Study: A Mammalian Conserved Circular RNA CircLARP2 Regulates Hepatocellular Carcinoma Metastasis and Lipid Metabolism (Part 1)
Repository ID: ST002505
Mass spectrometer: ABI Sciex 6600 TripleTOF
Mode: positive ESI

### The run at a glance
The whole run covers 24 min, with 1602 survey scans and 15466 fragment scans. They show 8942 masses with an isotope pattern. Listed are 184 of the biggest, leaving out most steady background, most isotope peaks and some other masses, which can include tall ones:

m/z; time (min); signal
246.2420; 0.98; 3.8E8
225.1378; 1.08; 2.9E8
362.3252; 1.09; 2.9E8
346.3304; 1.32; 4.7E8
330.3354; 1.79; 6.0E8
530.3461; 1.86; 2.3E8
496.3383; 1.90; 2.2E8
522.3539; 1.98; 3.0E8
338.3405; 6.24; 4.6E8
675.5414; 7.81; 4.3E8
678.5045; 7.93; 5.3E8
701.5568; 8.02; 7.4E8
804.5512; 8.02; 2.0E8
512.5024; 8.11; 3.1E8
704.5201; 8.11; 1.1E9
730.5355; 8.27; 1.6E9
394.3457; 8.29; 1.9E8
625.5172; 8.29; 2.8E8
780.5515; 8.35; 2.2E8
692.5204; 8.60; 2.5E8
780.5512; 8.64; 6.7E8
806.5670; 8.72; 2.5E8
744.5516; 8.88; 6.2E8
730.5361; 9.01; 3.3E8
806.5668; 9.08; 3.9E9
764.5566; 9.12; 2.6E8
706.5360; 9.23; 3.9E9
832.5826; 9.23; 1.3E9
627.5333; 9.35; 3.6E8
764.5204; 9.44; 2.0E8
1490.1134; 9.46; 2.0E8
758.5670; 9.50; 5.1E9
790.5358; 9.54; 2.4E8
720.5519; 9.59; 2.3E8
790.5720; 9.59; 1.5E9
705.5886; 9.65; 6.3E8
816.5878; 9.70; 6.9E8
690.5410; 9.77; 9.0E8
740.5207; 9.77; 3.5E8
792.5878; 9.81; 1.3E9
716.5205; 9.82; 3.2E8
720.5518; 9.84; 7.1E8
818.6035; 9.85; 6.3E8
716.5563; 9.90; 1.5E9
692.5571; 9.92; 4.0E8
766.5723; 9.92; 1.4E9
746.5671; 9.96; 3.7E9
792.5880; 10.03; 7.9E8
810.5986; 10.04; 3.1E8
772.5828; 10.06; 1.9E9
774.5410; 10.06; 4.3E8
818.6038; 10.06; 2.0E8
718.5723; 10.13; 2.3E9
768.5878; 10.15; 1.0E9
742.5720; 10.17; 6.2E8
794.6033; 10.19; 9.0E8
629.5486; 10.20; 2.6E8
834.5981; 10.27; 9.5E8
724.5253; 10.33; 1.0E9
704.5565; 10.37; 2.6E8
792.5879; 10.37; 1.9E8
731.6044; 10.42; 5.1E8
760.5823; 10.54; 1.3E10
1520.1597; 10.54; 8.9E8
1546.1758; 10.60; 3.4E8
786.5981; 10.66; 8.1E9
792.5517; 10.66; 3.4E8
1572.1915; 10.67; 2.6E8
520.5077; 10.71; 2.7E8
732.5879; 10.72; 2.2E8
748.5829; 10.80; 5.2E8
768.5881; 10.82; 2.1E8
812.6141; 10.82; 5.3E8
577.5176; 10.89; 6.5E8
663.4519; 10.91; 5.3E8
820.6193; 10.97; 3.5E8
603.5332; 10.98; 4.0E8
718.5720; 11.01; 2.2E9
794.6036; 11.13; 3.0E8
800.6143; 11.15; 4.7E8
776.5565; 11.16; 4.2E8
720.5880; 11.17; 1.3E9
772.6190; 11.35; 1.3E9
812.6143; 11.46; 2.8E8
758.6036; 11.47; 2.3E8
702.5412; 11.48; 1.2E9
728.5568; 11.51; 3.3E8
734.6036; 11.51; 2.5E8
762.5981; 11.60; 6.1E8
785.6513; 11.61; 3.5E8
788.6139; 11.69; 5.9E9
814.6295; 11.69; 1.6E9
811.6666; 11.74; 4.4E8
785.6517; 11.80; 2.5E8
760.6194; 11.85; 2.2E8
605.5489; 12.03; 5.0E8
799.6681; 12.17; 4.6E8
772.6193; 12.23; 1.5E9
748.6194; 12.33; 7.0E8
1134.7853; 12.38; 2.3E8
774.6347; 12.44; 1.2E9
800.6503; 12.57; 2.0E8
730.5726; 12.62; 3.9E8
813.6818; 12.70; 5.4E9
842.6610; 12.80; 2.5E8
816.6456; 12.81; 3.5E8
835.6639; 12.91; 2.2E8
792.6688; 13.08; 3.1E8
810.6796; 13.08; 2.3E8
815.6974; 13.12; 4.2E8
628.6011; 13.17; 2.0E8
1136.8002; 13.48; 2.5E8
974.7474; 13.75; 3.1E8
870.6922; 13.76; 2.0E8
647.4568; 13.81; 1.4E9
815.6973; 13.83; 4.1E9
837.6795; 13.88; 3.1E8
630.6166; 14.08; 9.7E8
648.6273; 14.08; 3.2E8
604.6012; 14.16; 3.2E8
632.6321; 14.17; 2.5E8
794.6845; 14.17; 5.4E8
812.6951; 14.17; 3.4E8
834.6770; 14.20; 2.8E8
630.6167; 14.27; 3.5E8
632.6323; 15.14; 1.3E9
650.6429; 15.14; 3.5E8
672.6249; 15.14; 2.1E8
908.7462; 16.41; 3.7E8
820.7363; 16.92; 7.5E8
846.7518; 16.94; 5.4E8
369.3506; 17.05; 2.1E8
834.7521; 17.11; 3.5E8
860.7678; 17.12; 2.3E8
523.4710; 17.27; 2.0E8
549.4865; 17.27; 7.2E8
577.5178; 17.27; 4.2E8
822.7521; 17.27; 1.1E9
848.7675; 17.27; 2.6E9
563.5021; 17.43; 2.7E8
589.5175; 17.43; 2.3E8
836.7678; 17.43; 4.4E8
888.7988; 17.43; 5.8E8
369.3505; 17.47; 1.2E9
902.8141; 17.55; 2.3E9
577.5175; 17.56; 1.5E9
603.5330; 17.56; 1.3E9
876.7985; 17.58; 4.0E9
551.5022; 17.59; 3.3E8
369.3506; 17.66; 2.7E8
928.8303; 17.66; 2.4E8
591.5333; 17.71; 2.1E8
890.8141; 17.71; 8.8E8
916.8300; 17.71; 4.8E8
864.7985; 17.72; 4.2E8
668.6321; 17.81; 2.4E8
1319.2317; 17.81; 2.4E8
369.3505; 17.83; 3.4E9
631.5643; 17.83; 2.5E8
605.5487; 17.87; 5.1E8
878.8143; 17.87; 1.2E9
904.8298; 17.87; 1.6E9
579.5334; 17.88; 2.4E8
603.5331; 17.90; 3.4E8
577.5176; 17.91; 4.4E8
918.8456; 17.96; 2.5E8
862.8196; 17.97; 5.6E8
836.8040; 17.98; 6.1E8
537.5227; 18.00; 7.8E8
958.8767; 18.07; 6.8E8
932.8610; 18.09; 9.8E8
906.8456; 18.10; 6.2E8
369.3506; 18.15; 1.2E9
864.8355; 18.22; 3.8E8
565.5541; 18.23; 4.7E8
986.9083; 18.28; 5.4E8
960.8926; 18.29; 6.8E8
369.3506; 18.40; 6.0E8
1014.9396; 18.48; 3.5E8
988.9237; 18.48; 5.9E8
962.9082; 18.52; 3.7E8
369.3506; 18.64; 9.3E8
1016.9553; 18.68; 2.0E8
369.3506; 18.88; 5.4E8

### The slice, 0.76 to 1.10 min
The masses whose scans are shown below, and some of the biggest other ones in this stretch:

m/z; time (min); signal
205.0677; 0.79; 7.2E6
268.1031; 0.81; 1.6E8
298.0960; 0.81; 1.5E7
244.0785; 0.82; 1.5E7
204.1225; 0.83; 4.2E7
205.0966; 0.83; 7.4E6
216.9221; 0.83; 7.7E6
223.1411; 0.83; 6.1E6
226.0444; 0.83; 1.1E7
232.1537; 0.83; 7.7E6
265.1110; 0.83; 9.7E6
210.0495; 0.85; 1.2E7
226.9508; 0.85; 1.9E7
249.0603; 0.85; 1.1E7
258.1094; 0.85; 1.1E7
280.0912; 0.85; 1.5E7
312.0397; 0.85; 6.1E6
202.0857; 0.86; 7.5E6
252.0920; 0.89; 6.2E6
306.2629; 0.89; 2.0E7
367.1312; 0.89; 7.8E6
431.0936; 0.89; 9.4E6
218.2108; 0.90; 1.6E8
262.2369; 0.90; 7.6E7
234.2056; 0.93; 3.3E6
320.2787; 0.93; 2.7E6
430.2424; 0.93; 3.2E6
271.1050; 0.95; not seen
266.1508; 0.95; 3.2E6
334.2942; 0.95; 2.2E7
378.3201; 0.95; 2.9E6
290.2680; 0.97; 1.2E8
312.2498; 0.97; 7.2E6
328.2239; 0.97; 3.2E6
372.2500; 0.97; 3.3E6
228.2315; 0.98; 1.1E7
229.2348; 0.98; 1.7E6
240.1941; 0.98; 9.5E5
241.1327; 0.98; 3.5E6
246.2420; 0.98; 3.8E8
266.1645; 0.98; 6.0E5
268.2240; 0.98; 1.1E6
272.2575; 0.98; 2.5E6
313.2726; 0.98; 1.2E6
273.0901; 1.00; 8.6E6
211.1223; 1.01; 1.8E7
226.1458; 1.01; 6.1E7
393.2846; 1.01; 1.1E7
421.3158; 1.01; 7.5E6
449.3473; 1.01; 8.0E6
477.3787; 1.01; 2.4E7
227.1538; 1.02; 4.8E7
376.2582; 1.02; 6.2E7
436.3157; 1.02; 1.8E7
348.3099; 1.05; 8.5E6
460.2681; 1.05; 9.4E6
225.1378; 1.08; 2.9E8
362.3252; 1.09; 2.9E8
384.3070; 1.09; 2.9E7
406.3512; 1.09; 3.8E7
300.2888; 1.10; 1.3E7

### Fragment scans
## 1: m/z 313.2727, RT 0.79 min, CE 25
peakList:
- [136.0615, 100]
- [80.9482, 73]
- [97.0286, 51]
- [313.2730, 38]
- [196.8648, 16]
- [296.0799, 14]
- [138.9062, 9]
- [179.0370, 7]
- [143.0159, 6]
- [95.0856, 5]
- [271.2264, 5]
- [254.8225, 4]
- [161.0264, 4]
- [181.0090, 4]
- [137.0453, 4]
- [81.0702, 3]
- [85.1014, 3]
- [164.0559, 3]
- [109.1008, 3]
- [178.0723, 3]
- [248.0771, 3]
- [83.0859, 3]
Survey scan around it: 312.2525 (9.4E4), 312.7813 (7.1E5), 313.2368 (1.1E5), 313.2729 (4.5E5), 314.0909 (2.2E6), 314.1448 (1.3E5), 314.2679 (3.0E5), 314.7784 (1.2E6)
Ion formula probably C19H37O3+. A better scan would help confirm this. Much of the strong signal is not assigned to this ion. The spectrum may be mixed.

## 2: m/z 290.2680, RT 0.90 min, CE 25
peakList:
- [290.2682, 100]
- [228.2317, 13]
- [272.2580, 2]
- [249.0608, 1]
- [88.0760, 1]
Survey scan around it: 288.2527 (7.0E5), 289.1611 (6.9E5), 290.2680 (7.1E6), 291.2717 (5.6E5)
Ion C16H36NO3+, likely [M+H]+ of C16H35NO3; structure open. (p = 0.81).
Structure candidates for C16H35NO3 [M+H]+, most likely first: N,N-bis(2-hydroxyethyl)dodecan-1-amine oxide, CCCCCCCCCCCC[N+]([O-])(CCO)CCO, p=0.23; 2-[decyl-[2-(2-hydroxyethoxy)ethyl]amino]ethanol, CCCCCCCCCCN(CCO)CCOCCO, p=0.21; 1-[bis(2-hydroxyethyl)amino]dodecan-2-ol, CCCCCCCCCCC(O)CN(CCO)CCO, p=0.05; other, p=0.51

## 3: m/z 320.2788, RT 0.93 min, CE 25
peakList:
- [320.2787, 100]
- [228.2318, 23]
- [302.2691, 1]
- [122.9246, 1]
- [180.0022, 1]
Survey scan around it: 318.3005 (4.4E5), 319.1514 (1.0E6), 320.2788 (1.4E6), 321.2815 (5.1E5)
Ion formula C17H38NO4+; adduct and structure open. (p = 0.91).
Structure candidates for C17H37NO4 [M+H]+, most likely first: 3-[2,3-dihydroxypropyl(undecyl)amino]propane-1,2-diol, CCCCCCCCCCCN(CC(O)CO)CC(O)CO, p=0.12; 5-(dodecylamino)pentane-1,2,3,4-tetrol, CCCCCCCCCCCCNCC(O)C(O)C(O)CO, p=0.04; other, p=0.84

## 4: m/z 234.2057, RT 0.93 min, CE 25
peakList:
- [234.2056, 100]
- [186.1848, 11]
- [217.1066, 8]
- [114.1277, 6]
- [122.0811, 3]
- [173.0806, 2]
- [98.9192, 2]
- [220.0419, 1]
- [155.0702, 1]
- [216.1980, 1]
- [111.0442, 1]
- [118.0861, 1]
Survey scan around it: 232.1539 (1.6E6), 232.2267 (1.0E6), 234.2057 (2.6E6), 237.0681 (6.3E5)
Ion formula probably C12H28NO3+. This spectrum alone may not be enough to confirm it. (p = 0.73).
Structure candidates for C12H27NO3 [M+H]+, most likely first: N,N-bis(2-hydroxyethyl)octan-1-amine oxide, CCCCCCCC[N+]([O-])(CCO)CCO, p=0.33; other, p=0.67

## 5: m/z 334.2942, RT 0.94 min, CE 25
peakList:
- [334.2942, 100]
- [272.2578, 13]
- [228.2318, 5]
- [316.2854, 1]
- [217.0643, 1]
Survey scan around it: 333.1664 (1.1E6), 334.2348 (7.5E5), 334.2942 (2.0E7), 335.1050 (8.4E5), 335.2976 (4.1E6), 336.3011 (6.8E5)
Ion C18H40NO4+, likely [M+H]+ of C18H39NO4; structure open. (p = 0.94).
Structure candidates for C18H39NO4 [M+H]+, most likely first: 2-[2-[decyl-[2-(2-hydroxyethoxy)ethyl]amino]ethoxy]ethanol, CCCCCCCCCCN(CCOCCO)CCOCCO, p=0.45; OCCCCCCCCCCCCN(CCO)CCOCCO (in silico), p=0.05; other, p=0.50

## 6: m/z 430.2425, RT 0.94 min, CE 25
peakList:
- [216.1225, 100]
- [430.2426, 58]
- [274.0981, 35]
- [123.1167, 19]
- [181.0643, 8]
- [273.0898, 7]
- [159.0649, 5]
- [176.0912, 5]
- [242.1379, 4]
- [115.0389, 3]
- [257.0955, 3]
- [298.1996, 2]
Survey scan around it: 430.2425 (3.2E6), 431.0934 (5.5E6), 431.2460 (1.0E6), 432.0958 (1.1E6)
Likely COC(=O)CCC(=O)OCCN1C(C)(C)CC(OC(=O)CCC(=O)OC)CC1(C)C (C21H35NO8, [M+H]+). (p = 0.74).
Structure candidates for C21H35NO8 [M+H]+, most likely first: COC(=O)CCC(=O)OCCN1C(C)(C)CC(OC(=O)CCC(=O)OC)CC1(C)C, p=0.74; other, p=0.26

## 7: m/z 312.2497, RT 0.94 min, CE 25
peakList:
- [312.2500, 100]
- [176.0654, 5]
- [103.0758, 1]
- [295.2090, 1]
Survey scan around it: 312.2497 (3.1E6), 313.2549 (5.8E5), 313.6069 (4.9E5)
Comes out with scan 2, and together they fit one molecule, C16H35NO3, as [M+H]+ there and [M+Na]+ here. So this ion is probably C16H35NNaO3+.

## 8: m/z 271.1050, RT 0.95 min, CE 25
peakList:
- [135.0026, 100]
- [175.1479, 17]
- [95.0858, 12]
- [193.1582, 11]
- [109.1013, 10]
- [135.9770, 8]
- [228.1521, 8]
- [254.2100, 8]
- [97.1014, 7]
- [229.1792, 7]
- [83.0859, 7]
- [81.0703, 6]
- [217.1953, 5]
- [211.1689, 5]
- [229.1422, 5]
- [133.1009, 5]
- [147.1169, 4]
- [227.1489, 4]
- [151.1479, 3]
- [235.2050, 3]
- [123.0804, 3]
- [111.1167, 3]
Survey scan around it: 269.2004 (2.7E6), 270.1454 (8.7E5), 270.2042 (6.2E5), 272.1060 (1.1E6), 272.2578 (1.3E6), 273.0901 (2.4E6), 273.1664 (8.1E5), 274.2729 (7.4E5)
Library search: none. No confident formula. By mass alone: 109.1013 C8H13+, 97.1014 C7H13+, 95.0858 C7H11+, 83.0859 C6H11+, 81.0703 C6H9+.

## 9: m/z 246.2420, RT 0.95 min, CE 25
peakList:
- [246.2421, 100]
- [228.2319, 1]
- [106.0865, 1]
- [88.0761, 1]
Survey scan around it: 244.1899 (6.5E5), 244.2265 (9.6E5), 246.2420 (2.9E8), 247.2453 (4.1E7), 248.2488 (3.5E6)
Ion formula C14H32NO2+; adduct and structure open. (p = 1.00)

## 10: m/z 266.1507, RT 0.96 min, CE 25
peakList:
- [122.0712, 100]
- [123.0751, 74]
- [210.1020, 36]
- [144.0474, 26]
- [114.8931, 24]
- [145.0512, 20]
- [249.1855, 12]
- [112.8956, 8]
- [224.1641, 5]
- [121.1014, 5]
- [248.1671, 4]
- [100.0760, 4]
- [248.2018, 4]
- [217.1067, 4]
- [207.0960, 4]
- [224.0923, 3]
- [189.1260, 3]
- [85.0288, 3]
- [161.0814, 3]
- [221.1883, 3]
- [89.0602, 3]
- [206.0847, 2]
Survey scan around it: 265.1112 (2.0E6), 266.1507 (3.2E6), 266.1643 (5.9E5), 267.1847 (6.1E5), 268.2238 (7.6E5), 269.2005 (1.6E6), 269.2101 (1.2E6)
Ion formula probably C13H25KNO2+. This ion alone may not settle the call.

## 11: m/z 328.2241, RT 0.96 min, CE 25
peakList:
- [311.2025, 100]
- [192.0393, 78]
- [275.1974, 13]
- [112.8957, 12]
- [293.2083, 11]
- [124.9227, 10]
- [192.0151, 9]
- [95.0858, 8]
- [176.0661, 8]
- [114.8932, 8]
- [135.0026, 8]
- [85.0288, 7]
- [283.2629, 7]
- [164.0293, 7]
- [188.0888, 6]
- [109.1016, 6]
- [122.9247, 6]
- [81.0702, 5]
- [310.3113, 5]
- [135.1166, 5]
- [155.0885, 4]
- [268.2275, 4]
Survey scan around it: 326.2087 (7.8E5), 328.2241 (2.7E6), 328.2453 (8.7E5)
Appears at about the same time as scan 2, and the two masses fit one molecule, C16H35NO3, as [M+H]+ there and [M+K]+ here. So this ion is probably C16H35KNO3+.

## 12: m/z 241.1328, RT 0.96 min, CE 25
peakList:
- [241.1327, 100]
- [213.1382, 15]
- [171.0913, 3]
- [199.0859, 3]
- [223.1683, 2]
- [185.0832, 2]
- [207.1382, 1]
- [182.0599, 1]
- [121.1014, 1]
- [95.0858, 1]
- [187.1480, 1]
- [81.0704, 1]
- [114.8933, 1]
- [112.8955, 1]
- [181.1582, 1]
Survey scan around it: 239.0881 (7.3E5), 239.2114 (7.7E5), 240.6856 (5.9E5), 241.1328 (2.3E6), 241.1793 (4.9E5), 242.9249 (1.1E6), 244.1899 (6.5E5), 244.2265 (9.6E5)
Ion formula C15H17N2O+; adduct and structure open. (p = 0.91)

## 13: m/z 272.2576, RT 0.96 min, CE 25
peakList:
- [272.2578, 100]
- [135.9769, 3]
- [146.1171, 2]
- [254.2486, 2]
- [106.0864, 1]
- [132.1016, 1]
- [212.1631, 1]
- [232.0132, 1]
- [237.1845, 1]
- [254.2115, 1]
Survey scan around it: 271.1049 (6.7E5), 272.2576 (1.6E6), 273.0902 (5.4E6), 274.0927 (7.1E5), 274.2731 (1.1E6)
Elutes with scan 2, whose fragments include this mass, so it may be a piece broken off in the ion source. From this scan alone: Ion formula probably C16H34NO2+. (p = 0.70)

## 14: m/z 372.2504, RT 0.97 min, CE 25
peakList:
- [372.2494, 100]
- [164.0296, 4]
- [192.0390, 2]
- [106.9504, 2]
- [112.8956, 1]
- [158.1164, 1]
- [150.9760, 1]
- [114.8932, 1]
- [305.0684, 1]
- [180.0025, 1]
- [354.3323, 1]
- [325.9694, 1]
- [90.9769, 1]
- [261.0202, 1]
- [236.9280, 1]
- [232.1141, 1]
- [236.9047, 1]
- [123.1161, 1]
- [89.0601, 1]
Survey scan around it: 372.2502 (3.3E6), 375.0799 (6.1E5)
Elutes with scan 5, and together they fit one molecule, C18H39NO4, as [M+H]+ there and [M+K]+ here. So this ion is probably C18H39KNO4+.

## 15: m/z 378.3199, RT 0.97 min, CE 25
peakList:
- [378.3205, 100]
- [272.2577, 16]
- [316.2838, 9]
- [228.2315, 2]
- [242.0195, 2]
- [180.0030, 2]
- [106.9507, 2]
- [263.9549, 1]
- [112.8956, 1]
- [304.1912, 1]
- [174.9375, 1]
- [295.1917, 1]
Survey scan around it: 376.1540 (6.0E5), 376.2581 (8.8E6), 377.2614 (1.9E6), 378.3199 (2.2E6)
Ion C20H44NO5+, likely [M+H]+ of C20H43NO5; structure open. (p = 0.81).
Structure candidates for C20H43NO5 [M+H]+, most likely first: CCCCCCCCCCN(CCOCCO)CCOCCOCCO, p=0.49; other, p=0.51

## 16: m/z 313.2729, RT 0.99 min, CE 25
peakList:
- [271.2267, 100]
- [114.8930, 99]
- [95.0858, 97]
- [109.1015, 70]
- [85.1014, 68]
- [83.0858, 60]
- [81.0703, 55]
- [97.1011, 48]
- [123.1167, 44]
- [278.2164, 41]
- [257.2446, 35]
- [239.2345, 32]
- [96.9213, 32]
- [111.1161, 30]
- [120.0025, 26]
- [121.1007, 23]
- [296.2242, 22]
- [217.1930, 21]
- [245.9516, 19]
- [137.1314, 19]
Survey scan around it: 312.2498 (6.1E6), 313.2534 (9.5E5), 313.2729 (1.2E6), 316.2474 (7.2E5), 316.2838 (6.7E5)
A weak lead: MG 16:0, C19H38O4, [M+H-H2O]+. (p = 0.68)

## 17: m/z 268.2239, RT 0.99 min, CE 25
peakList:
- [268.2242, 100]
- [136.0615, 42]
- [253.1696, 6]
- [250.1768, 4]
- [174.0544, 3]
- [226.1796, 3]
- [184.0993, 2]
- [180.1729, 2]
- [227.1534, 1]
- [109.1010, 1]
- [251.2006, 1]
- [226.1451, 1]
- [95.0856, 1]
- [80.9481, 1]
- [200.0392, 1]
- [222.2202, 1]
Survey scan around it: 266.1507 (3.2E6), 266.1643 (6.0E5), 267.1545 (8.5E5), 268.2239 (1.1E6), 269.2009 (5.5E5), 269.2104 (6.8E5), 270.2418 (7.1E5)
Ion formula C14H31NNaO2+; adduct and structure open. This ion alone may not settle the call.

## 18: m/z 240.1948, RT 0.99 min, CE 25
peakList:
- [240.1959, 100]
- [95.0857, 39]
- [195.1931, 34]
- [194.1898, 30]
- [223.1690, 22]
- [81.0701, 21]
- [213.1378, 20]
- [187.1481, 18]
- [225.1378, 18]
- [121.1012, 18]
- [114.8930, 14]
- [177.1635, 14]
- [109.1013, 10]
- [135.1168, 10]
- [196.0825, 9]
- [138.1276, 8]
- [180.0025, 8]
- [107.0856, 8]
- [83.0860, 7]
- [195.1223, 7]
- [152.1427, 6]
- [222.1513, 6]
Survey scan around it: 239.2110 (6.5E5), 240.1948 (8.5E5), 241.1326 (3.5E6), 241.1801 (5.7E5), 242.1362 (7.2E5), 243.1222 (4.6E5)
Ion formula C14H26NO2+; adduct and structure open. (p = 0.92).
Structure candidates for C14H22O2 [M+NH4]+, most likely first: 5,5,9-trimethyl-11-oxatricyclo[7.2.1.01,6]dodecan-10-one, CC12CCC3C(C)(C)CCCC3(C1)OC2=O, p=0.10; other, p=0.90

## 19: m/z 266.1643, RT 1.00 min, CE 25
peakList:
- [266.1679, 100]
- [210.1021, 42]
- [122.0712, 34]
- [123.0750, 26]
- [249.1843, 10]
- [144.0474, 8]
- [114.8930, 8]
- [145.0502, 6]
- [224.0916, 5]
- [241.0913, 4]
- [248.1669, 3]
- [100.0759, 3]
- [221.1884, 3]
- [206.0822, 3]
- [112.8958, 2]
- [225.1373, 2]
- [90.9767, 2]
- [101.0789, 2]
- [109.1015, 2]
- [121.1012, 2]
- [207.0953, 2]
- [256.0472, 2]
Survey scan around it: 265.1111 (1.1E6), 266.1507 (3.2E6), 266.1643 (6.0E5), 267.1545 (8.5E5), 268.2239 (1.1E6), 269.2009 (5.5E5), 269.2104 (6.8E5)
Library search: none. No confident formula. Mass differences fit C4H8 to 210.1021. By mass alone: 122.0712 C6H8N3+, 100.0759 C5H10NO+. The spectrum may be mixed.

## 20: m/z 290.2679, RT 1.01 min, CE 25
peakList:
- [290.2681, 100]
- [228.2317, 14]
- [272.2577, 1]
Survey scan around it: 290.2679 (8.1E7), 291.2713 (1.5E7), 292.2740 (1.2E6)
Ion formula C16H36NO3+; adduct and structure open. (p = 0.98)

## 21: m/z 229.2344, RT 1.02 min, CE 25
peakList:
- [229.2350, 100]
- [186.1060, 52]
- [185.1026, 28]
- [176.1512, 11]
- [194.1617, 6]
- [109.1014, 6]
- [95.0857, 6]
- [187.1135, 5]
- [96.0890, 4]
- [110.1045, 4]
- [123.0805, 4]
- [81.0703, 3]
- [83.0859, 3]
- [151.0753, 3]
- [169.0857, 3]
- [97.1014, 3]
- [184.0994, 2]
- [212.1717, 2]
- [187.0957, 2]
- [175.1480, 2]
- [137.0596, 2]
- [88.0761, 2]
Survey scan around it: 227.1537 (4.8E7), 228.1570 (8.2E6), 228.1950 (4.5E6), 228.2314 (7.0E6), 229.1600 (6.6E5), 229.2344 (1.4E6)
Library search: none. No confident formula.

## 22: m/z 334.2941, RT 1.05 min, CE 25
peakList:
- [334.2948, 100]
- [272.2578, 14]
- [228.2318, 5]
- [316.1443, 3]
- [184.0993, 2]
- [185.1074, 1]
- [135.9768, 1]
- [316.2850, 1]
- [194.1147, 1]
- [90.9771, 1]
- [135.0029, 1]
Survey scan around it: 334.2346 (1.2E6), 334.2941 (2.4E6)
Ion C18H40NO4+, likely [M+H]+ of C18H39NO4; structure open. A better scan would help confirm this. (p = 0.88).
Structure candidates for C18H39NO4 [M+H]+, most likely first: CCCCCCCCCCCC[N+]([O-])(CCO)CCOCCO (in silico), p=0.11; 3-[2,3-dihydroxypropyl(dodecyl)amino]propane-1,2-diol, CCCCCCCCCCCCN(CC(O)CO)CC(O)CO, p=0.10; other, p=0.79

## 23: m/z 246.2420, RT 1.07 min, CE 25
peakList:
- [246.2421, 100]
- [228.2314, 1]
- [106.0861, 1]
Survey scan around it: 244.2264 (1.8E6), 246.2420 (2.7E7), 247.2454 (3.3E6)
Ion formula C14H32NO2+; adduct and structure open. (p = 1.00)

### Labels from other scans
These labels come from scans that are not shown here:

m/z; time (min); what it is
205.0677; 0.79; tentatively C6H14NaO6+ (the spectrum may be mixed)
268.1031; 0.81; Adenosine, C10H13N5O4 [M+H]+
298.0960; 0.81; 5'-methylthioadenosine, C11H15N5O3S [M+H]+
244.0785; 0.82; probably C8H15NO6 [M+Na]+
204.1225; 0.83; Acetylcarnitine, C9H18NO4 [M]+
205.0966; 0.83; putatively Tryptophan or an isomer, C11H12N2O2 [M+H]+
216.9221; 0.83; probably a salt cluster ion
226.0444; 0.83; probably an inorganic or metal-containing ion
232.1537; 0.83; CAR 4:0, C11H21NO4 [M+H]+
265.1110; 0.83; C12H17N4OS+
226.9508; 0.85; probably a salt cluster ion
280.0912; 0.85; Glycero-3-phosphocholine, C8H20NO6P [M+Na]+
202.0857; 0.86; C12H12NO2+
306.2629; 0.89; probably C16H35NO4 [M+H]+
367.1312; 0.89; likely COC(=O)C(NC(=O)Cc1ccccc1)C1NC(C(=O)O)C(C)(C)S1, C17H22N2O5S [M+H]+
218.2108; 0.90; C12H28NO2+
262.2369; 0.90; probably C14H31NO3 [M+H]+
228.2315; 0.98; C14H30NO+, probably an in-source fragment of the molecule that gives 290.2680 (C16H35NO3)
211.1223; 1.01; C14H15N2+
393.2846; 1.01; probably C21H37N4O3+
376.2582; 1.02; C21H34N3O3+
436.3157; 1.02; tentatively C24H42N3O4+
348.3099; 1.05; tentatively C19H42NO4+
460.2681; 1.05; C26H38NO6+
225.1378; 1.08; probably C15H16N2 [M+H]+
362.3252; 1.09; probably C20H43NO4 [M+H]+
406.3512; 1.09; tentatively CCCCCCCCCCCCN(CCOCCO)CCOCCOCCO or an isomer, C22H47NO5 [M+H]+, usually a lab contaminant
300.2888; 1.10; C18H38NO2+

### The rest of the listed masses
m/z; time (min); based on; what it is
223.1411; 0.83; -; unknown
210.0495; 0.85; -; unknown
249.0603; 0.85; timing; probably [M+2Na-H]+ of the molecule that gives 205.0966 (putatively Tryptophan or an isomer)
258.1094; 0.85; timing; probably [M+H]+ of the molecule that gives 280.0912 (Glycero-3-phosphocholine)
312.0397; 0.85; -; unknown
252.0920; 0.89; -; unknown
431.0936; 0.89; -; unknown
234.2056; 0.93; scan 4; tentatively C12H28NO3+
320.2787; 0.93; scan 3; C17H38NO4+
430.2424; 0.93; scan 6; likely COC(=O)CCC(=O)OCCN1C(C)(C)CC(OC(=O)CCC(=O)OC)CC1(C)C, C21H35NO8 [M+H]+, usually a lab contaminant
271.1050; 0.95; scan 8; unknown
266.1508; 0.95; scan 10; tentatively C13H25KNO2+
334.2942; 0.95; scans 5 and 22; probably C18H39NO4 [M+H]+
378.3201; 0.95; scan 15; probably C20H43NO5 [M+H]+
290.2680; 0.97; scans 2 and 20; probably C16H35NO3 [M+H]+
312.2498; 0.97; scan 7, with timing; probably [M+Na]+ of the molecule that gives 290.2680 (C16H35NO3)
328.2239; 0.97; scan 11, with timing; probably [M+K]+ of the molecule that gives 290.2680 (C16H35NO3)
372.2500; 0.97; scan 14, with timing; probably [M+K]+ of the molecule that gives 334.2942 (C18H39NO4)
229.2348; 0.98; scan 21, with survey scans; probably an isotope peak of 228.2315
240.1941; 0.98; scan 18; C14H26NO2+
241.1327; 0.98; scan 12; C15H17N2O+
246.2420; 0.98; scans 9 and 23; C14H32NO2+
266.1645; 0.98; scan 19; unknown
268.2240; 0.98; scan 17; probably C14H31NNaO2+
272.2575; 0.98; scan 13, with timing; C16H34NO2+, probably an in-source fragment of the molecule that gives 290.2680 (C16H35NO3)
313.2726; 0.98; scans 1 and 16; tentatively MG 16:0, C19H38O4 [M+H-H2O]+
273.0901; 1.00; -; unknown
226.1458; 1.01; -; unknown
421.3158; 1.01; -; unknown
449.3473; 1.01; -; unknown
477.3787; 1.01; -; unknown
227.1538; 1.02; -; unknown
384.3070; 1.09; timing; probably [M+Na]+ of the molecule that gives 362.3252 (C20H43NO4)

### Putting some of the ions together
- At 0.83 min, 2 masses probably come from one molecule, putatively Tryptophan or an isomer (C11H12N2O2): 205.0966 [M+H]+ and 249.0603 [M+2Na-H]+.
- At 0.85 min, 2 masses probably come from one molecule, Glycero-3-phosphocholine (C8H20NO6P): 280.0912 [M+Na]+ and 258.1094 [M+H]+.
- At 0.95 min, 2 masses probably come from one molecule, C18H39NO4: 334.2942 [M+H]+ and 372.2500 [M+K]+.
- At 0.97 min, 5 masses probably come from one molecule, C16H35NO3: 290.2680 [M+H]+, 312.2498 [M+Na]+, 328.2239 [M+K]+, 228.2315 fragment and 272.2575 fragment.
- At 1.09 min, 2 masses probably come from one molecule, C20H43NO4: 362.3252 [M+H]+ and 384.3070 [M+Na]+.